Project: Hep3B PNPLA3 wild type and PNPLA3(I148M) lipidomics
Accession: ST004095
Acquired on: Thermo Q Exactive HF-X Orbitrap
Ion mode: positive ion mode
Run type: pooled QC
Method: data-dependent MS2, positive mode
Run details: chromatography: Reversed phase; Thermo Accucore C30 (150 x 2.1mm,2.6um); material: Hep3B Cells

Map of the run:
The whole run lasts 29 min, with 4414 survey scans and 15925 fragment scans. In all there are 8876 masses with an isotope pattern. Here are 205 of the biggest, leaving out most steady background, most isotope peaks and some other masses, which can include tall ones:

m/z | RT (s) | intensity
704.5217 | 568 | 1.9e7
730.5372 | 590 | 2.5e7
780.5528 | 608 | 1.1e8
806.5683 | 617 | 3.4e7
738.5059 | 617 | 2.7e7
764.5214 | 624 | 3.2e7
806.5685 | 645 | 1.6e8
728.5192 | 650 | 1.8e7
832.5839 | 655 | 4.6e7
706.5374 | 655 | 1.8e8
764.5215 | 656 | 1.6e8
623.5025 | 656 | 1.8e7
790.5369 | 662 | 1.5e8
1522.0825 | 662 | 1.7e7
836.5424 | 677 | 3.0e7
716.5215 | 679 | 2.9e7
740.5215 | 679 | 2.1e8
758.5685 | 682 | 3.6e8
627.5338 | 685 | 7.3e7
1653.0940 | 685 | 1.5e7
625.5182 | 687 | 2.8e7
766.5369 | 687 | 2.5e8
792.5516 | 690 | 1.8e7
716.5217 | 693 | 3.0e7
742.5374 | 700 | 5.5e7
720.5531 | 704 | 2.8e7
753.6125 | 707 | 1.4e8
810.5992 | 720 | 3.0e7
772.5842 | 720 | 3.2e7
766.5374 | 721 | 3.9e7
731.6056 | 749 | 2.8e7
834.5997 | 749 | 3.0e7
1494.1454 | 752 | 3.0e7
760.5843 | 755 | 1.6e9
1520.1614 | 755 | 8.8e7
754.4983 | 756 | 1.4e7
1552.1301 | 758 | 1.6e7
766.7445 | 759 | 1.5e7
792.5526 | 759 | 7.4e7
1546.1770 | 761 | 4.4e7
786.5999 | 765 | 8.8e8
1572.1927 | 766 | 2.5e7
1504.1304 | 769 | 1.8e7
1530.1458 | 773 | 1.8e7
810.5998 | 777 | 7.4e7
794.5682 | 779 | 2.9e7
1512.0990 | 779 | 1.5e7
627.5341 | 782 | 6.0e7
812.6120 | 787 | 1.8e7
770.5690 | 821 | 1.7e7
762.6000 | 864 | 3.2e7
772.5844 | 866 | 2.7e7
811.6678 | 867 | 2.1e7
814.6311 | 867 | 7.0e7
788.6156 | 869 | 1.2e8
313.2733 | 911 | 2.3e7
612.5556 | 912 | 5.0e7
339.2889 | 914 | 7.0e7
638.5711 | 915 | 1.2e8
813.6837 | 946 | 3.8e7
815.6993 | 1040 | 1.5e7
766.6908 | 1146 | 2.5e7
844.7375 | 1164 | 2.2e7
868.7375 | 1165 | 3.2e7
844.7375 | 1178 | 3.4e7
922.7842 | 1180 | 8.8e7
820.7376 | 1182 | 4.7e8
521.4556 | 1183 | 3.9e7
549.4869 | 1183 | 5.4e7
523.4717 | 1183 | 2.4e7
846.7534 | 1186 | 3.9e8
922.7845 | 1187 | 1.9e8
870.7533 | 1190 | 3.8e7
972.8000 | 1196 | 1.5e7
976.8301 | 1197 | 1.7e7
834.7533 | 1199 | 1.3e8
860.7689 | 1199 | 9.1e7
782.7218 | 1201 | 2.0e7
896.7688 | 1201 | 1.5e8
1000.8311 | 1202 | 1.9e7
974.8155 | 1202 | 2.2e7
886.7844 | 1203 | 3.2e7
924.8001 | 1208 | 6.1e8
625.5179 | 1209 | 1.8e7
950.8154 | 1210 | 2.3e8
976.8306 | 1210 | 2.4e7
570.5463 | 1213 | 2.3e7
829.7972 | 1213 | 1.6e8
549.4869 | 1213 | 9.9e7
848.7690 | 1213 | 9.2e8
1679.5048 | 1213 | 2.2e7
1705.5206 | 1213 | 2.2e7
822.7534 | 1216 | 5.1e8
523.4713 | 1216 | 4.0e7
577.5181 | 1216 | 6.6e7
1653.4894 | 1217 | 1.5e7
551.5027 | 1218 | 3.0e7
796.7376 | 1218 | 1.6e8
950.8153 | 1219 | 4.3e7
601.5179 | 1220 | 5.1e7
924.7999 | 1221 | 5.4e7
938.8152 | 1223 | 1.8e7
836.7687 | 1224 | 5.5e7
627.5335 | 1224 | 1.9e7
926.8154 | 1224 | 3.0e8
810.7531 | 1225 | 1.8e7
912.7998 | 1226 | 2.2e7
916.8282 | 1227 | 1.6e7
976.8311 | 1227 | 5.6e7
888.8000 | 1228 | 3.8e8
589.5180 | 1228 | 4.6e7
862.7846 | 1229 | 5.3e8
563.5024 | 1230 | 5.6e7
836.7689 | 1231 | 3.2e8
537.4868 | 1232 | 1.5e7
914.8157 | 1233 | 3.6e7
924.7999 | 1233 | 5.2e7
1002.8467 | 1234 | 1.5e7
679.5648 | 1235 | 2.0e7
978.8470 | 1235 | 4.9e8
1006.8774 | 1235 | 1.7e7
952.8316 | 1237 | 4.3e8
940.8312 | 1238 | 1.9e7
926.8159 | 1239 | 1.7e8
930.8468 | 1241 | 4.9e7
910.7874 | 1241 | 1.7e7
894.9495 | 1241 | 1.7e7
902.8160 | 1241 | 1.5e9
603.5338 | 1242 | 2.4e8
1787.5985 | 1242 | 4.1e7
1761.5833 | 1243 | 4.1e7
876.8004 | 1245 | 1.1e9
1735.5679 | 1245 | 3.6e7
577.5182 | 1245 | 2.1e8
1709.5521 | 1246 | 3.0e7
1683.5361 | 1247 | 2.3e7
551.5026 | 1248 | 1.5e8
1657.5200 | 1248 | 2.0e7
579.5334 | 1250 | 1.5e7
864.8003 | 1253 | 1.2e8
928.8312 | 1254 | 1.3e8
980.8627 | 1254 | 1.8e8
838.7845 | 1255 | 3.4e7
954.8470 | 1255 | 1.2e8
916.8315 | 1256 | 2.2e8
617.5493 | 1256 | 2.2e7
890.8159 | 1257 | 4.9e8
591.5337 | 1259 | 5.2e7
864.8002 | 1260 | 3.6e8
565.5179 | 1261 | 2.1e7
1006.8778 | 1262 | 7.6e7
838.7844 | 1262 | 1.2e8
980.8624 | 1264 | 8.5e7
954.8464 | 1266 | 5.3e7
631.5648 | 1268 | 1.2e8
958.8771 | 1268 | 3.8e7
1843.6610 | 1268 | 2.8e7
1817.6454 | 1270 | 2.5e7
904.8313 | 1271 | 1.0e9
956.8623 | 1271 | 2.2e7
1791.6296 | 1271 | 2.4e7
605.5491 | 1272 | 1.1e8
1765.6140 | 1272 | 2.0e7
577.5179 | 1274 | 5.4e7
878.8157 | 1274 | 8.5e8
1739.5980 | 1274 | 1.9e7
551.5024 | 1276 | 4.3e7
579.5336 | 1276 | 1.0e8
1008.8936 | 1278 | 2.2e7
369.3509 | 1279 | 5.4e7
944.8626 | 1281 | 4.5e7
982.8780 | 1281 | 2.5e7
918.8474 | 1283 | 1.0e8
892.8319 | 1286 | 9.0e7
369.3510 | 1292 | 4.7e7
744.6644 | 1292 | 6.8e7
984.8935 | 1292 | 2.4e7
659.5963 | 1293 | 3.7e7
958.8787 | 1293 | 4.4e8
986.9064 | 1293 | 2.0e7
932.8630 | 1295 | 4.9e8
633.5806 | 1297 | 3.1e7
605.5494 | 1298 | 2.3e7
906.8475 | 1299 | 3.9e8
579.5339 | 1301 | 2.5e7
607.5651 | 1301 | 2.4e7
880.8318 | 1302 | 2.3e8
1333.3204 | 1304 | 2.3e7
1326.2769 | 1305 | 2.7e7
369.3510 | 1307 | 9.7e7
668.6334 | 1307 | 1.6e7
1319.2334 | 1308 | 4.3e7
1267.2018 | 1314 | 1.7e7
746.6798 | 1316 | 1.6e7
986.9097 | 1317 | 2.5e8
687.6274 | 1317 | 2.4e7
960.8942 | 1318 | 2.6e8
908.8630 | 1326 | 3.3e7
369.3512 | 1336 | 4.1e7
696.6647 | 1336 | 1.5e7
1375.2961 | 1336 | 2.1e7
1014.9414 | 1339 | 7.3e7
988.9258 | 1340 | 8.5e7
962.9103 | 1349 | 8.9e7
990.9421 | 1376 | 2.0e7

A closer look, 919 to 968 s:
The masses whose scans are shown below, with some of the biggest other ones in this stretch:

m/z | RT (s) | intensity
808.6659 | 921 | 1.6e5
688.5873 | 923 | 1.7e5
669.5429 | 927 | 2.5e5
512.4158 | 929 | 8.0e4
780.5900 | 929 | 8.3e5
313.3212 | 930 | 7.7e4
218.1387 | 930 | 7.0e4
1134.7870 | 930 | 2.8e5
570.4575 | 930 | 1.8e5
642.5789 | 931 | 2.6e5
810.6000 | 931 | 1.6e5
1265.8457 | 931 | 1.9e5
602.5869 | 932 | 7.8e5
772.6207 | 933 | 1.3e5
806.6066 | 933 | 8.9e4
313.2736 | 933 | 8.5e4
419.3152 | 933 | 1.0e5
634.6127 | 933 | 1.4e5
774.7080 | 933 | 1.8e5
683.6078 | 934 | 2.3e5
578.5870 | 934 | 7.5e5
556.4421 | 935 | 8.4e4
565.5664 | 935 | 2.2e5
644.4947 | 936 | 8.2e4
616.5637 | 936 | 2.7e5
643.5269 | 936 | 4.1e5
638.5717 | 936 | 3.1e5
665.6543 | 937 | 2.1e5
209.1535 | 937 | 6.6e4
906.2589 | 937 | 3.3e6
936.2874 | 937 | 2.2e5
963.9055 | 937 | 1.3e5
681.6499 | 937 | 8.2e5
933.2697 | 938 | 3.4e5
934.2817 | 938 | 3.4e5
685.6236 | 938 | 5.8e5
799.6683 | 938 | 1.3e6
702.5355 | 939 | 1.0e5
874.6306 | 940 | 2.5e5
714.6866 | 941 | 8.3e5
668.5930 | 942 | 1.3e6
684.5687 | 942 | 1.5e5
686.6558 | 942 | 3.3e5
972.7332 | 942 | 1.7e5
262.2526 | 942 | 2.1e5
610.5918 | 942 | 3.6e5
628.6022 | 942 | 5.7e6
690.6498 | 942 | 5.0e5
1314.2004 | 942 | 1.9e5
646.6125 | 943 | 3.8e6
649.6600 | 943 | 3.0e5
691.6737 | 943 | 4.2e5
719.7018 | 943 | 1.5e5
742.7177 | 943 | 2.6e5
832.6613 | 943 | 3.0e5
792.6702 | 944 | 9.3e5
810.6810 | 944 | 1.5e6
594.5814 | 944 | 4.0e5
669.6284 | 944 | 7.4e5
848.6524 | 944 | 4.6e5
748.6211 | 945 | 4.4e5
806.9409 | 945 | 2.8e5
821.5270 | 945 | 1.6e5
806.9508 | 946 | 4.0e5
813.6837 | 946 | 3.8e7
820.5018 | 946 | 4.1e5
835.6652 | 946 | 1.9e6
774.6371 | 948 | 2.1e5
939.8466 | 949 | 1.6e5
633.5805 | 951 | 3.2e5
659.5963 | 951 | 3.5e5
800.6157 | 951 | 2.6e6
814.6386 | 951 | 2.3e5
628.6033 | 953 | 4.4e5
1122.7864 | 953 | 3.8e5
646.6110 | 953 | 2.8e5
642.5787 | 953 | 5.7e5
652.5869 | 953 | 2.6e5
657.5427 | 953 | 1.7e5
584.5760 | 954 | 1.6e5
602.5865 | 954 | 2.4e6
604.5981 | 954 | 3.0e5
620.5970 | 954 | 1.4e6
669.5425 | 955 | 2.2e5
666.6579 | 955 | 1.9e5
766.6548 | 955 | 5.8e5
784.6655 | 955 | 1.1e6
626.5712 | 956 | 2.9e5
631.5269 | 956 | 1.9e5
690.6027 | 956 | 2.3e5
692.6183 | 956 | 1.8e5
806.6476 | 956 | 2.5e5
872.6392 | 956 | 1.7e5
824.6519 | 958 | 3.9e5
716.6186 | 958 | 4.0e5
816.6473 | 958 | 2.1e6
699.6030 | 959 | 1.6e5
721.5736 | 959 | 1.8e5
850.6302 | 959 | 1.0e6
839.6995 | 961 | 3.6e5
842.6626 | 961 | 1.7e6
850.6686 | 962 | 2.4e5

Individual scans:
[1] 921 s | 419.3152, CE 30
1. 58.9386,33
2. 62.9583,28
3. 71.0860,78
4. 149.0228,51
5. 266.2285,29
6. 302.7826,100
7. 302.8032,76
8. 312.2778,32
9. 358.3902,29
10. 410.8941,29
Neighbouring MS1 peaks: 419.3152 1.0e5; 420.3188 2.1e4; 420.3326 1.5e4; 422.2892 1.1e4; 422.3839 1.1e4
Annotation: Best ion formula, uncertain: C26H43O4+. Some main peaks are unassigned, so the spectrum may be mixed.

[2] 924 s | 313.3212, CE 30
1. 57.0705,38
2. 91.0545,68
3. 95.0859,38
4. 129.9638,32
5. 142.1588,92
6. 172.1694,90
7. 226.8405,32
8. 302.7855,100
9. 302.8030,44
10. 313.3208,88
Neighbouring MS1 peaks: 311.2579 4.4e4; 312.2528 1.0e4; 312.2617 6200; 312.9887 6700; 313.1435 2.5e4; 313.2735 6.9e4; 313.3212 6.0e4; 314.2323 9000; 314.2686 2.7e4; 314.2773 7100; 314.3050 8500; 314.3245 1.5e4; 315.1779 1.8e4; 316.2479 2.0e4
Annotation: C19H41N2O+; most likely C19H40N2O as [M+H]+. No structure assigned. Estimated probability 0.83. Likely class: Carboxylic acids and derivatives. A better scan would help confirm this. The spectrum may be mixed.
Peaks:
57.0705 C4H9+
91.0545 C7H7+
95.0859 C7H11+
142.1588 C9H20N+ (C10H21NO lost)
172.1694 C10H22NO+ (C9H19N lost)
313.3208 C19H41N2O+ precursor

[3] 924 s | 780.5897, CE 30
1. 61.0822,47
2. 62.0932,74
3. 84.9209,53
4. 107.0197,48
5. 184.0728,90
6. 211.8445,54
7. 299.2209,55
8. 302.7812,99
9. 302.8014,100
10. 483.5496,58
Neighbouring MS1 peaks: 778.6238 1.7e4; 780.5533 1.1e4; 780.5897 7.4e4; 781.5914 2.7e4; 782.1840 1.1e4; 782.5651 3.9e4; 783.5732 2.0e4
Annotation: The ion is best explained as C45H83NO7P+.
Peaks:
184.0728 C5H15NO4P+

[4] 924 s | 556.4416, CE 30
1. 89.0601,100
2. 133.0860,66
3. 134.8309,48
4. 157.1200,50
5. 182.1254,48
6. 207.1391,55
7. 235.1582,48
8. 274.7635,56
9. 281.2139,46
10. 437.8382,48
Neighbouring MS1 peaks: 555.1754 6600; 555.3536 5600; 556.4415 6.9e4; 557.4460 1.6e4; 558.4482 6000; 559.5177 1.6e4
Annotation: Best ion formula, uncertain: C28H62NO9+. Some main peaks are unassigned, so the spectrum may be mixed.

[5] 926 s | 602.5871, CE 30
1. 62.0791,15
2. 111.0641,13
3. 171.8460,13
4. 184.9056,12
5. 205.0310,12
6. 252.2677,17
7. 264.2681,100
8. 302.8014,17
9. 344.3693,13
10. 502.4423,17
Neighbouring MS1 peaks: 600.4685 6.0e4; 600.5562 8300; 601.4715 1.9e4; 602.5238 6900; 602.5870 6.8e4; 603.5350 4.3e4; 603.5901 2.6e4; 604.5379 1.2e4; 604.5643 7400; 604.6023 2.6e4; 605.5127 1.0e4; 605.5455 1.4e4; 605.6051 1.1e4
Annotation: Fragments are those of a ceramide. Mass fits Cer 18:1;O2/22:1, C40H77NO3, as [M+H-H2O]+.

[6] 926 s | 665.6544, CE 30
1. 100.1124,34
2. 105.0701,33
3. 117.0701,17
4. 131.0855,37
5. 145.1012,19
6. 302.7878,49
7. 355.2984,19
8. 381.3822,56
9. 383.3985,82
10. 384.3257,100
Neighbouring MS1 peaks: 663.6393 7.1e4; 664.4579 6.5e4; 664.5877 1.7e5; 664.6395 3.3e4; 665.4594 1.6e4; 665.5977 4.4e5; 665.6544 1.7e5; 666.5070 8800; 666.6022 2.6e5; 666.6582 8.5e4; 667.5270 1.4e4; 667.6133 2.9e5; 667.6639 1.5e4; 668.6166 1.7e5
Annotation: Best ion formula, uncertain: C42H85N2O3+. The call may need more than this one scan. The spectrum may be mixed.

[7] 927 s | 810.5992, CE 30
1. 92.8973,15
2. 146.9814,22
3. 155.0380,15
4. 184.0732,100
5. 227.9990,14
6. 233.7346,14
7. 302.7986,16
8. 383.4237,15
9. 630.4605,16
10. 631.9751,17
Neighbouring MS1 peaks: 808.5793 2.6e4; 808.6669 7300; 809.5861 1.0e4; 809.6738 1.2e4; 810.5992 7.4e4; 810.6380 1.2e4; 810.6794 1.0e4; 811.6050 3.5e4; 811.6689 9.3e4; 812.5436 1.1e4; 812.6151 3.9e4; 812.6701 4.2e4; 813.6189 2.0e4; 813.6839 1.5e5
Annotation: The ion is C44H86NNaO8P+. Estimated probability 0.95. Likely class: Glycerophospholipids. This ion alone may not settle the call.
Peaks:
146.9814 C2H5NaO4P+

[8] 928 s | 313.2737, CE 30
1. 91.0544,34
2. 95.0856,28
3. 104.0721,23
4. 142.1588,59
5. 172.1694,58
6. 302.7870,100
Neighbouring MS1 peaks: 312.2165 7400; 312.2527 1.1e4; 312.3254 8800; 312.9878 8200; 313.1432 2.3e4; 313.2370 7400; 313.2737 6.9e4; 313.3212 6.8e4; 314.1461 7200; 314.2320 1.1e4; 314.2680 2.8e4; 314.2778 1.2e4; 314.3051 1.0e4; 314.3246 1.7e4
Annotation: The ion is C19H37O3+. A better scan would help confirm this. Some main peaks are unassigned, so the spectrum may be mixed. The spectrum may be mixed.

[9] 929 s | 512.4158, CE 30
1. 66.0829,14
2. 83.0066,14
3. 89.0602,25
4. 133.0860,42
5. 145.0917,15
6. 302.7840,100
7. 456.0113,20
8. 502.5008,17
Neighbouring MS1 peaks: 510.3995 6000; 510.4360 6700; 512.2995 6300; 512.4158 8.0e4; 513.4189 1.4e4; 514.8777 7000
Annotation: Formula: undetermined. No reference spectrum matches.

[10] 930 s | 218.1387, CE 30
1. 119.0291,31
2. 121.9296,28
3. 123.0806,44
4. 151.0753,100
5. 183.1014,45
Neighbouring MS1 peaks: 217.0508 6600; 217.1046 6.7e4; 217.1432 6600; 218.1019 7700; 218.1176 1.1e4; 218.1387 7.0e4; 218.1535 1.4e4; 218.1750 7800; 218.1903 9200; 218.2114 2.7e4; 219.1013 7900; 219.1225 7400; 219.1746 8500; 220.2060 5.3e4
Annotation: The ion is C10H20NO4+. Estimated probability 0.91.
Peaks:
123.0806 C8H11O+
151.0753 C9H11O2+
183.1014 C10H15O3+ (H2O + NH3 lost)

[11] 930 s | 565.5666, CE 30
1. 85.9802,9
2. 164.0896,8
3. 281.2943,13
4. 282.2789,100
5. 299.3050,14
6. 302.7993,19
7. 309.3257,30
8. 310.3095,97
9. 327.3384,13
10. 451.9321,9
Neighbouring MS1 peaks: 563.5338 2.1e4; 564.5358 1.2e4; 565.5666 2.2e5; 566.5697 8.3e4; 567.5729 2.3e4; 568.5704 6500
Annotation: Best ion formula, uncertain: C36H73N2O2+. The call may need more than this one scan.

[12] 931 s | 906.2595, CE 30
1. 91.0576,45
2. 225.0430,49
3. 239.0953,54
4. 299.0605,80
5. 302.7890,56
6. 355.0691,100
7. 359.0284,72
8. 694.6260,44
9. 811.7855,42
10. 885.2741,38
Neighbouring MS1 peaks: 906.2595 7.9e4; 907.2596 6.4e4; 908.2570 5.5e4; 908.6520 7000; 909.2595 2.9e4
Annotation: Reads as siloxane background ion. A better scan would help confirm this. Estimated probability 0.93.

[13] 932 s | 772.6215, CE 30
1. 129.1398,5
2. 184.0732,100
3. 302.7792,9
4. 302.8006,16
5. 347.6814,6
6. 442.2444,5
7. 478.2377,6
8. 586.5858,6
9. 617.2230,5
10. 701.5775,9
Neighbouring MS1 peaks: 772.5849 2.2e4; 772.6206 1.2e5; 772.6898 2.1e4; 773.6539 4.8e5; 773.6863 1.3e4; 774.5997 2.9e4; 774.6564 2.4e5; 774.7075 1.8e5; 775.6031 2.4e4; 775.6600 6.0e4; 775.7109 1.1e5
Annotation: ether phosphatidylcholine; PC O-36:2; C44H86NO7P; [M+H]+.
Peaks:
184.0732 C5H15NO4P+

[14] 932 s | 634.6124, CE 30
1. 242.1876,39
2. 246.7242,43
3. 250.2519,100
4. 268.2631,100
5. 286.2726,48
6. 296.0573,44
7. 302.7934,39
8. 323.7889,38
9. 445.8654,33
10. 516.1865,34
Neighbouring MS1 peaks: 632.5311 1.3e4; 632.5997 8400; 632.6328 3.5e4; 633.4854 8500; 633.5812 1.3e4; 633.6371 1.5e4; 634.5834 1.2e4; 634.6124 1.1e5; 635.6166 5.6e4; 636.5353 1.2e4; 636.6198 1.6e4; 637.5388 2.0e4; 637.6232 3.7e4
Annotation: Best ion formula, uncertain: C41H80NO3+. Some main peaks are unassigned, so the spectrum may be mixed.

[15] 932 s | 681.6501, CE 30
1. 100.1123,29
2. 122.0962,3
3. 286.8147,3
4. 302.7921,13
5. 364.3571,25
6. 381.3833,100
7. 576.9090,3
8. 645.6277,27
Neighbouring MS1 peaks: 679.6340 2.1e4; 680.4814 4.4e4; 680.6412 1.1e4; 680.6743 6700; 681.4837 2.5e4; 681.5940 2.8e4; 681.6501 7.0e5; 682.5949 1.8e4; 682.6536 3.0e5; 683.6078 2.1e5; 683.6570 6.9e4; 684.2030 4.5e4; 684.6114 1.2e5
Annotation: The ion is C42H85N2O4+.

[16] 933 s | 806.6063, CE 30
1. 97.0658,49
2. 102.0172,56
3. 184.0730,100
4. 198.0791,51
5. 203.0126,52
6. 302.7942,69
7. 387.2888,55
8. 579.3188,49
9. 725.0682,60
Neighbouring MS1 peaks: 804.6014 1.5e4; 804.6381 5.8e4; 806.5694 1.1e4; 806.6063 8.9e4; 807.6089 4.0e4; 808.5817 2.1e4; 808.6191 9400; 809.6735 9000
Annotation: Formula only (level 4): ion C47H85NO7P+; adduct uncertain.
Peaks:
97.0658 C6H9O+
184.0730 C5H15NO4P+

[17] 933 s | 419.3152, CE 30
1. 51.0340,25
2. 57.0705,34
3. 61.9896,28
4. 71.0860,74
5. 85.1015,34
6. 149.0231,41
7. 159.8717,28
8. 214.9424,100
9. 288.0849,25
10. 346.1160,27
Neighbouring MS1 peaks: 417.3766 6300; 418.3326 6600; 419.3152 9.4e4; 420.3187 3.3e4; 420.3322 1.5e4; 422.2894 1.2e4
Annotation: C26H43O4+; most likely C26H42O4 as [M+H]+. No structure assigned. Some main peaks are unassigned, so the spectrum may be mixed.

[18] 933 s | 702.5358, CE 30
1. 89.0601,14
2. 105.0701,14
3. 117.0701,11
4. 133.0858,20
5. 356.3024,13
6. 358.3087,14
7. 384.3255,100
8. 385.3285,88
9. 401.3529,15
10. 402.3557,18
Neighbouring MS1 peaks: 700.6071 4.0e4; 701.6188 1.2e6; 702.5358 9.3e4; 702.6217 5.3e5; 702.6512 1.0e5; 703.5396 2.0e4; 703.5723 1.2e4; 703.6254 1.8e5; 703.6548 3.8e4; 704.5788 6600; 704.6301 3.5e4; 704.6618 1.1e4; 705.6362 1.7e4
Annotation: Formula: undetermined. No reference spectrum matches. The spectrum may be mixed.

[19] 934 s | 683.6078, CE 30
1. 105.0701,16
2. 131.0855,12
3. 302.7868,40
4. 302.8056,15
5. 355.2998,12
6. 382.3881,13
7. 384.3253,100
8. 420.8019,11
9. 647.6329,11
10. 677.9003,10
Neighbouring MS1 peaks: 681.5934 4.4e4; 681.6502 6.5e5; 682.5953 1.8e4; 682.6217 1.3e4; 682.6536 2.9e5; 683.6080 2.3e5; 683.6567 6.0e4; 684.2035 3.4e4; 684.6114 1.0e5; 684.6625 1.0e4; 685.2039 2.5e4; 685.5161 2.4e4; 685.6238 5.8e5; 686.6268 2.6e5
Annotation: Losses from the precursor: HCl to 647.6329. Formula: undetermined. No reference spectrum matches.

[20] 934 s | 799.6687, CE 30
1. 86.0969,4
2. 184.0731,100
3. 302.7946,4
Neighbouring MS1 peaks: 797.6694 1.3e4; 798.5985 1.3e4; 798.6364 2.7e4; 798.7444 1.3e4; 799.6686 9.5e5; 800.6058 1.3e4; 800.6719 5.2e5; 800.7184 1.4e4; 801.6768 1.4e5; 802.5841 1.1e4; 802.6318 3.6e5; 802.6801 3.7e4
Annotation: C46H92N2O6P+; most likely C46H91N2O6P as [M+H]+. No structure assigned. Estimated probability 0.91. Likely class: Sphingolipids.
Peaks:
184.0731 C5H15NO4P+

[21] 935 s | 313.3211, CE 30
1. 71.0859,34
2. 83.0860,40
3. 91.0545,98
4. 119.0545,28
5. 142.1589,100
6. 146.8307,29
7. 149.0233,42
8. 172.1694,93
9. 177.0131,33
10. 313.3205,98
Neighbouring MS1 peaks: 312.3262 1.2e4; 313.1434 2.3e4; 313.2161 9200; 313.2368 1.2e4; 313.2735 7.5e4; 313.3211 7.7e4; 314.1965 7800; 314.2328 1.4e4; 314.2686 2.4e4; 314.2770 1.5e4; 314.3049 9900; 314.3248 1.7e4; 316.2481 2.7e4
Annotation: C19H41N2O+; most likely C19H40N2O as [M+H]+. No structure assigned. Estimated probability 0.82. Likely class: Carboxylic acids and derivatives. The spectrum may be mixed.
Peaks:
71.0859 C5H11+
83.0860 C6H11+
91.0545 C7H7+
142.1589 C9H20N+ (C10H21NO lost)
172.1694 C10H22NO+ (C9H19N lost)
313.3205 C19H41N2O+ precursor

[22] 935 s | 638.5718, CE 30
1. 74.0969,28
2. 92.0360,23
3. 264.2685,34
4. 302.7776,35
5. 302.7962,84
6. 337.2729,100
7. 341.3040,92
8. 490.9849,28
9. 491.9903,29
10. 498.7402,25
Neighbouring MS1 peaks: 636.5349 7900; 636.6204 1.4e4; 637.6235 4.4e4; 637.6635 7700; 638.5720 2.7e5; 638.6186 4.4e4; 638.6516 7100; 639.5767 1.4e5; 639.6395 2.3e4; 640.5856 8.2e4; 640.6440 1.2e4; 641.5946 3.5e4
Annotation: Best ion formula, uncertain: C39H76NO5+.

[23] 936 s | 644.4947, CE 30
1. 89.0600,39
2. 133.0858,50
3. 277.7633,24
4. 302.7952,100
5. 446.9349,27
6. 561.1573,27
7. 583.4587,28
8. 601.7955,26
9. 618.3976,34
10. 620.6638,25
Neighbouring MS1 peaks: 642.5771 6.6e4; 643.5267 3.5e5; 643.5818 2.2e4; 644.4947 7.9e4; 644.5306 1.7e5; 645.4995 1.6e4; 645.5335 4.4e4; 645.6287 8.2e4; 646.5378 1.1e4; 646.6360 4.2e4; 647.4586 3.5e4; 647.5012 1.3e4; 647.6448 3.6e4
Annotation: Formula: undetermined. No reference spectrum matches. The spectrum may be mixed.

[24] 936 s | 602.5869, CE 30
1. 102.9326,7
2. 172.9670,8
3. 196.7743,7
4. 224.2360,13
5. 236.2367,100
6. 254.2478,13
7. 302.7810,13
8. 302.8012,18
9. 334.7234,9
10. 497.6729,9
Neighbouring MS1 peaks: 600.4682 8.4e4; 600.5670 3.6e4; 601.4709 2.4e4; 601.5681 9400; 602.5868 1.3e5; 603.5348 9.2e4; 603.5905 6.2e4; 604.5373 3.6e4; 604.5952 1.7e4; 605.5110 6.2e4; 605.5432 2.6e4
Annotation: Best ion formula, uncertain: C40H76NO2+.

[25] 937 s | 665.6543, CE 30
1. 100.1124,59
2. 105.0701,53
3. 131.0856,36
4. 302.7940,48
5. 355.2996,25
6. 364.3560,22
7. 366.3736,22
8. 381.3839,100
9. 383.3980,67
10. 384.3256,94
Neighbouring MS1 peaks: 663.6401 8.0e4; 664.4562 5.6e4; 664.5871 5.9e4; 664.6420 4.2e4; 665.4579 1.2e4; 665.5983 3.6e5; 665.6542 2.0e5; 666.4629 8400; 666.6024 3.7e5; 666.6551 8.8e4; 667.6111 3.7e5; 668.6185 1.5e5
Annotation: Best ion formula, uncertain: C42H85N2O3+. Estimated probability 0.61. The spectrum may be mixed.
Peaks:
100.1124 C6H14N+
105.0701 C8H9+
131.0856 C10H11+
355.2996 C25H39O+
366.3736 C24H48NO+
381.3839 C24H49N2O+
Possible structures for C42H84N2O3 [M+H]+ (probability):
CCCCCCCCCCCCCCCCCC(=O)NCCCCCCNC(=O)CCCCCCCCCCC(O)CCCCCC (in silico) (15%)
something else (85%)

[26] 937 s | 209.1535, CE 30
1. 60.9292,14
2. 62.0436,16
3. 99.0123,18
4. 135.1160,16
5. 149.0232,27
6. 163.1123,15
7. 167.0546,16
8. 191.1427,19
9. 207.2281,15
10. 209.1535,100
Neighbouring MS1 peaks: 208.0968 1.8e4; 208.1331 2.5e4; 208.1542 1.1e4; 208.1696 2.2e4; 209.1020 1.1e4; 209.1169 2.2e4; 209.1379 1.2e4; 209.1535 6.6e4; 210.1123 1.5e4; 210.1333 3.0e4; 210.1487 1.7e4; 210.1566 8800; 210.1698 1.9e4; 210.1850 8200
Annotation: Best ion formula, uncertain: C13H21O2+. The call may need more than this one scan.

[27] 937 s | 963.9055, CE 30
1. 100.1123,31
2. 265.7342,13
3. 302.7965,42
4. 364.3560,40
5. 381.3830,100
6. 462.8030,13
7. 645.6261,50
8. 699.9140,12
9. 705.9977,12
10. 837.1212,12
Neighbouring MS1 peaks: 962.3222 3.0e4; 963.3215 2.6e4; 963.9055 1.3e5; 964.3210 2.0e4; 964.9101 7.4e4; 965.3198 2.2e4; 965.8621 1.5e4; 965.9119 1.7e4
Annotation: Formula: undetermined. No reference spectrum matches.

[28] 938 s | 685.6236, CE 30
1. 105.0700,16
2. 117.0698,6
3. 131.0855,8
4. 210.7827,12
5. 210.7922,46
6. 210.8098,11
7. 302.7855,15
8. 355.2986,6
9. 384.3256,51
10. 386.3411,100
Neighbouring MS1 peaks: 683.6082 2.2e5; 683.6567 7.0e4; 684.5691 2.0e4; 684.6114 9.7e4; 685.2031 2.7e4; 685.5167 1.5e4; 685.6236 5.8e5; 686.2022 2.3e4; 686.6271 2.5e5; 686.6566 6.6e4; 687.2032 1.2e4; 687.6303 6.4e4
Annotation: Formula: undetermined. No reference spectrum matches.

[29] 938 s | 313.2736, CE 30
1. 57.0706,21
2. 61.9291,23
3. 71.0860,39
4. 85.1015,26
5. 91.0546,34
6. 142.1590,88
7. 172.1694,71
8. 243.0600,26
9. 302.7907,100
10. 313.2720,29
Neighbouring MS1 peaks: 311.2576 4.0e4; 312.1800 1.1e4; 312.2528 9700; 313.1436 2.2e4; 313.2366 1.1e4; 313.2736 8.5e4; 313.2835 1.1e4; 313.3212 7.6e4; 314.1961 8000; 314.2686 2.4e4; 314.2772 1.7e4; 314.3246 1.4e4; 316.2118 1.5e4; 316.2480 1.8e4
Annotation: Formula: undetermined. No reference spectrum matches. The spectrum may be mixed.

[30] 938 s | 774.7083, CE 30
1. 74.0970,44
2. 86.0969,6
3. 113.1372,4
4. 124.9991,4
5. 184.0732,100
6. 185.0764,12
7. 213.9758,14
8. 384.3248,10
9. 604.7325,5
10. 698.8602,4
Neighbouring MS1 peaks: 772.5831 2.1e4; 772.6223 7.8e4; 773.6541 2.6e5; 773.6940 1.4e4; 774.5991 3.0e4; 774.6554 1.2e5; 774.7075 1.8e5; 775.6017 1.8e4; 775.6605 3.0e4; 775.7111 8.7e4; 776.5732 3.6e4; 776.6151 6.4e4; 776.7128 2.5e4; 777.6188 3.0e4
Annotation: Formula: undetermined. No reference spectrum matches.

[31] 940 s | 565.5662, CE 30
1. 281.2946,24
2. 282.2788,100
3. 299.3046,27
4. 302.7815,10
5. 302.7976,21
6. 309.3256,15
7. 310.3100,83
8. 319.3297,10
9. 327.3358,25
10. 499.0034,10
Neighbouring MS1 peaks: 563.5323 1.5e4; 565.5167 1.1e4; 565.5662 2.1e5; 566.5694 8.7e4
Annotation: Best ion formula, uncertain: C36H73N2O2+. The call may need more than this one scan.

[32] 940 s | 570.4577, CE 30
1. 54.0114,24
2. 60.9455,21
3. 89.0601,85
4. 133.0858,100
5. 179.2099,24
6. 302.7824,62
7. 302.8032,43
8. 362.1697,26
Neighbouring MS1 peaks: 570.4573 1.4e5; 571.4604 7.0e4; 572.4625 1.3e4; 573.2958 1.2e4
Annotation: Formula: undetermined. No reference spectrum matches.

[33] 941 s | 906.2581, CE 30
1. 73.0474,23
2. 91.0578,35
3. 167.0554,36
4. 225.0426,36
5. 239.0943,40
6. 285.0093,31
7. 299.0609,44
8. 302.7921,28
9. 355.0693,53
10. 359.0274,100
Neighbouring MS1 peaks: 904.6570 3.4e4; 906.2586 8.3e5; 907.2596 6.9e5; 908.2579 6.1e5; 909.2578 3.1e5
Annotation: Reads as siloxane background ion. Estimated probability 0.95.

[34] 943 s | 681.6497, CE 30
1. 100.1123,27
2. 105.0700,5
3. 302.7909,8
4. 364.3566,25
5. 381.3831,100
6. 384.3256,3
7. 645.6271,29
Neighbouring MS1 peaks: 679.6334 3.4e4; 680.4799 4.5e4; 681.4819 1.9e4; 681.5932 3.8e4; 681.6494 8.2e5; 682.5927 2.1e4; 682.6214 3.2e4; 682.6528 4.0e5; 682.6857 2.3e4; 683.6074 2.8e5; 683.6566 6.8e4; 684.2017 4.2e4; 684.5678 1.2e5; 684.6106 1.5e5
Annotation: The ion is C42H85N2O4+.

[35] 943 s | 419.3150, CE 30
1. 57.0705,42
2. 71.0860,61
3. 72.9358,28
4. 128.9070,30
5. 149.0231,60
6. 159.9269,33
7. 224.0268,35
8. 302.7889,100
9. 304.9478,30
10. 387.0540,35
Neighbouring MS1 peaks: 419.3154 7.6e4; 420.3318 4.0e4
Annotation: C26H43O4+; most likely C26H42O4 as [M+H]+. No structure assigned. Some main peaks are unassigned, so the spectrum may be mixed.

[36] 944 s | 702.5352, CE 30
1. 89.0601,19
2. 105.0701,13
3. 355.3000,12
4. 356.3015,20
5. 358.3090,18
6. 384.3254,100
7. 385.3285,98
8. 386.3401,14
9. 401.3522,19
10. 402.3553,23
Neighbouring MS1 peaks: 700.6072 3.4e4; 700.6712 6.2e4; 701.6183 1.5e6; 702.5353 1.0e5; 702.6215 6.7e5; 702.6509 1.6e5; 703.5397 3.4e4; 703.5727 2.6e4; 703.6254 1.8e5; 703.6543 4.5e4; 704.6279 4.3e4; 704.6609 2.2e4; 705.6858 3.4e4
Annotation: Formula: undetermined. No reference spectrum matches. The spectrum may be mixed.

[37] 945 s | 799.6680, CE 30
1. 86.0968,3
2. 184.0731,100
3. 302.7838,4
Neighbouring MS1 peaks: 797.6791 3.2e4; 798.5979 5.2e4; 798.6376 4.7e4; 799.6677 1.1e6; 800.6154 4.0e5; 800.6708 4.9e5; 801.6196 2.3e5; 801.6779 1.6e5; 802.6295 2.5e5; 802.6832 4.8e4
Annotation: [M+H]+ of SM 41:2;O2, C46H91N2O6P (rule-based lipid annotation). Only the total of carbons and double bonds is known.
Peaks:
184.0731 C5H15NO4P+

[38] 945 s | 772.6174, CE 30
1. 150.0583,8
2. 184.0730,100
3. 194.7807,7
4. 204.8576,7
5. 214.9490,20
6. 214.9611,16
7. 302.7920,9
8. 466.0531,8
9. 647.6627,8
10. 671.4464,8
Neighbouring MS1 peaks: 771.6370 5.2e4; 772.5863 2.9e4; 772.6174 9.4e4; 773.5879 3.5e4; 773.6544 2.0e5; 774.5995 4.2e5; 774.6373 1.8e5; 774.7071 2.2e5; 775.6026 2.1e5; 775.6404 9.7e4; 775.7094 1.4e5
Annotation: [M+H]+ of PC O-36:2, C44H86NO7P (rule-based lipid annotation). Sum composition; the individual chains are not resolved.
Peaks:
184.0730 C5H15NO4P+

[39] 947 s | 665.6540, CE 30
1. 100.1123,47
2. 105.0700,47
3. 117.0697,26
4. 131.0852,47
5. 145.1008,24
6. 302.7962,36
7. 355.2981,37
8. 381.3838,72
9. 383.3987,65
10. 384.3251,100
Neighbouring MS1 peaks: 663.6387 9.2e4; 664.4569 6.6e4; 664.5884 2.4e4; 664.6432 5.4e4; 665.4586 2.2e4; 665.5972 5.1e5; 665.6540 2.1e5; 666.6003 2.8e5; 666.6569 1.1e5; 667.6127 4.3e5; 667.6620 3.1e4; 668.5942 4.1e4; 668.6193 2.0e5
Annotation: Best ion formula, uncertain: C42H85N2O3+. The spectrum may be mixed.

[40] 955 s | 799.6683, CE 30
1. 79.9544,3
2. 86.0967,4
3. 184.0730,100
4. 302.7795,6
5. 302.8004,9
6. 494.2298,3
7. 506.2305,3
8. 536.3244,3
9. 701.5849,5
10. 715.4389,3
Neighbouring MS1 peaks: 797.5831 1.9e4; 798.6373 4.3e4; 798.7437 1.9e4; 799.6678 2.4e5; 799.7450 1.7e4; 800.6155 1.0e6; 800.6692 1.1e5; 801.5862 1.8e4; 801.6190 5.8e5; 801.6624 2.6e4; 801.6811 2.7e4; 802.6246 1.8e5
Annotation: Lipid: SM 41:2;O2 (C46H91N2O6P, [M+H]+).
Peaks:
184.0730 C5H15NO4P+
701.5849 C41H82O6P+ (C5H10N2 lost)

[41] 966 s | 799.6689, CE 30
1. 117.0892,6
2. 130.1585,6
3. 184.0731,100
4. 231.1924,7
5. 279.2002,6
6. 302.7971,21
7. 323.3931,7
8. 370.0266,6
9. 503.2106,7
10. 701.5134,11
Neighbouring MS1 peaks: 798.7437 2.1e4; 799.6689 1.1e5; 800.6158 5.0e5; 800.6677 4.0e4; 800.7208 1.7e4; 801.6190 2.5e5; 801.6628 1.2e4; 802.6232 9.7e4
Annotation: Level 3: SM 41:2;O2 | C46H91N2O6P | [M+H]+.
Peaks:
130.1585 C8H20N+
184.0731 C5H15NO4P+

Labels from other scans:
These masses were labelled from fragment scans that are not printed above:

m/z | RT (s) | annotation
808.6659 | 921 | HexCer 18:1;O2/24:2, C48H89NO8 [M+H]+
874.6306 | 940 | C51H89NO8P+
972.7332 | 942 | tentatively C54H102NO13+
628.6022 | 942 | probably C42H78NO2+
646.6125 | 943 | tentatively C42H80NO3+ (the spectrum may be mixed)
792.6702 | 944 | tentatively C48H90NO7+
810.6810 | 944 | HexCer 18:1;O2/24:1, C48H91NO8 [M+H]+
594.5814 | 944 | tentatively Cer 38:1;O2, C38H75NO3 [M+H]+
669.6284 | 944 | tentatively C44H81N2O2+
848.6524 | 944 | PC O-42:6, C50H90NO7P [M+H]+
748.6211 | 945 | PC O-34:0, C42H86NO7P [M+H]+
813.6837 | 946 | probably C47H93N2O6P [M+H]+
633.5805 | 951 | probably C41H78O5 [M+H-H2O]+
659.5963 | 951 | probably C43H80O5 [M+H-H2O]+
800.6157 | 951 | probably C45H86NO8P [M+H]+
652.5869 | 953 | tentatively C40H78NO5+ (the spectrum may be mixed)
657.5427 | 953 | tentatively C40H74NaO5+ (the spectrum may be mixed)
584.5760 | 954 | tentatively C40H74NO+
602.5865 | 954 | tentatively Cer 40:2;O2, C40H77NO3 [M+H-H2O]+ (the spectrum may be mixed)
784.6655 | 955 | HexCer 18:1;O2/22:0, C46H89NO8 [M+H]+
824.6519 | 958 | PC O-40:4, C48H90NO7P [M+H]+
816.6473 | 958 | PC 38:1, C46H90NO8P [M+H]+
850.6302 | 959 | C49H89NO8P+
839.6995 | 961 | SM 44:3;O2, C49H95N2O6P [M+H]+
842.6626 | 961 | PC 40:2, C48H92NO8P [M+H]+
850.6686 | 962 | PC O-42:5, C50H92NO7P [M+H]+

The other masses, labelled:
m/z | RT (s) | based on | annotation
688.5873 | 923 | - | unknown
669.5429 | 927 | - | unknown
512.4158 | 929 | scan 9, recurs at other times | unknown (perhaps background, or a peak's tail)
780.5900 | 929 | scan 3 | C45H83NO7P+
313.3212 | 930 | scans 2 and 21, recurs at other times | probably C19H40N2O [M+H]+ (the spectrum may be mixed) (perhaps background, or a peak's tail)
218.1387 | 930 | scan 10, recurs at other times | C10H20NO4+ (perhaps background, or a peak's tail)
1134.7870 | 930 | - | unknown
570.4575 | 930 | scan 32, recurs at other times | unknown (perhaps background, or a peak's tail)
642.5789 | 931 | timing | probably [M+Na]+ of the molecule that gives 602.5869 (Cer 18:1;O2/22:1)
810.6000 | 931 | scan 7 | probably C44H86NNaO8P+
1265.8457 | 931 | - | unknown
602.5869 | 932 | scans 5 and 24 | Cer 18:1;O2/22:1, C40H77NO3 [M+H-H2O]+
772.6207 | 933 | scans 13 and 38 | PC O-36:2, C44H86NO7P [M+H]+
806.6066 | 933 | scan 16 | C47H85NO7P+
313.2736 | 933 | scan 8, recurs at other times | probably C19H37O3+ (the spectrum may be mixed) (perhaps background, or a peak's tail)
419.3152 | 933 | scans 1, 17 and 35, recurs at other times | probably C26H42O4 [M+H]+ (the spectrum may be mixed) (perhaps background, or a peak's tail)
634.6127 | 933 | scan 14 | tentatively C41H80NO3+ (the spectrum may be mixed)
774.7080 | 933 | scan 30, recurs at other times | unknown (perhaps background, or a peak's tail)
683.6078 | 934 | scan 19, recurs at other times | unknown (perhaps background, or a peak's tail)
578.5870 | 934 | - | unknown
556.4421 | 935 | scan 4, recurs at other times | tentatively C28H62NO9+ (the spectrum may be mixed) (perhaps background, or a peak's tail)
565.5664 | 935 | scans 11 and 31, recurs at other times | tentatively C36H73N2O2+ (perhaps background, or a peak's tail)
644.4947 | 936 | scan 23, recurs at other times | unknown (perhaps background, or a peak's tail)
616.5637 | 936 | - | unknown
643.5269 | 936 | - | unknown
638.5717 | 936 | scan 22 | tentatively C39H76NO5+
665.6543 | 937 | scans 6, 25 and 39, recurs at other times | tentatively C42H85N2O3+ (the spectrum may be mixed) (perhaps background, or a peak's tail)
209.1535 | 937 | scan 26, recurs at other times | tentatively C13H21O2+ (perhaps background, or a peak's tail)
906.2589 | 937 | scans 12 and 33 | probably a siloxane background ion
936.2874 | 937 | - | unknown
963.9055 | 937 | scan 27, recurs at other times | unknown (perhaps background, or a peak's tail)
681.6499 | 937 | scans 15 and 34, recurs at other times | probably C42H85N2O4+ (perhaps background, or a peak's tail)
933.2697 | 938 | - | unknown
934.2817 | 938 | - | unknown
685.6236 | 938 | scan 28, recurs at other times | unknown (perhaps background, or a peak's tail)
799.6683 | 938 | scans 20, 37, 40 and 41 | SM 41:2;O2, C46H91N2O6P [M+H]+
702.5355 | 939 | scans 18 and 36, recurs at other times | unknown (perhaps background, or a peak's tail)
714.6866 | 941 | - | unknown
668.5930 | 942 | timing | probably [M+Na]+ of the molecule that gives 646.6125 (tentatively C42H79NO3)
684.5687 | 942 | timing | probably [M+K]+ of the molecule that gives 646.6125 (tentatively C42H79NO3)
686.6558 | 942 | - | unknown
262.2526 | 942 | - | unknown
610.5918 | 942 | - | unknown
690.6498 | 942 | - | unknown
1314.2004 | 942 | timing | probably [2M+Na]+ of the molecule that gives 646.6125 (tentatively C42H79NO3)
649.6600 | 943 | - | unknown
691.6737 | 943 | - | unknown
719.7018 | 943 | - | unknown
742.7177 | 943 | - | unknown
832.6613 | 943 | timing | probably [M+Na]+ of the molecule that gives 810.6810 (HexCer 18:1;O2/24:1)
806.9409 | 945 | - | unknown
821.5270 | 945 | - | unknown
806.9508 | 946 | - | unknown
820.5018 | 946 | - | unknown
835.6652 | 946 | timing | probably [M+Na]+ of the molecule that gives 813.6837 (C47H93N2O6P)
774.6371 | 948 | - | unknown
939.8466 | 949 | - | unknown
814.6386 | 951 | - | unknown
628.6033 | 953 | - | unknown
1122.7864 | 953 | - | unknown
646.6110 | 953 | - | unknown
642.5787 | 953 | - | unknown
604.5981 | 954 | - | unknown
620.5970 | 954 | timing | probably [M+H]+ of the molecule that gives 602.5865 (tentatively Cer 40:2;O2)
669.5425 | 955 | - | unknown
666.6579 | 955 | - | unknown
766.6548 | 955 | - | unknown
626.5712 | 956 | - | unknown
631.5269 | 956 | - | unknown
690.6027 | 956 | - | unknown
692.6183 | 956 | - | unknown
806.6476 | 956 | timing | probably [M+Na]+ of the molecule that gives 784.6655 (HexCer 18:1;O2/22:0)
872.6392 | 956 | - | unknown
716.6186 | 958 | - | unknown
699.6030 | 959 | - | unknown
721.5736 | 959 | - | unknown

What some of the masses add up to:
- At 932 s, 2 masses probably come from one molecule, Cer 18:1;O2/22:1 (C40H77NO3): 602.5869 [M+H-H2O]+ and 642.5789 [M+Na]+.
- At 943 s, 4 masses probably come from one molecule, C42H79NO3: 646.6125 [M+H]+, 668.5930 [M+Na]+, 684.5687 [M+K]+ and 1314.2004 [2M+Na]+.
- At 944 s, 2 masses probably come from one molecule, HexCer 18:1;O2/24:1 (C48H91NO8): 810.6810 [M+H]+ and 832.6613 [M+Na]+.
- At 946 s, 2 masses probably come from one molecule, C47H93N2O6P: 813.6837 [M+H]+ and 835.6652 [M+Na]+.
- At 954 s, 2 masses probably come from one molecule, tentatively Cer 40:2;O2 (C40H77NO3): 602.5865 [M+H-H2O]+ and 620.5970 [M+H]+.
- At 955 s, 2 masses probably come from one molecule, HexCer 18:1;O2/22:0 (C46H89NO8): 784.6655 [M+H]+ and 806.6476 [M+Na]+.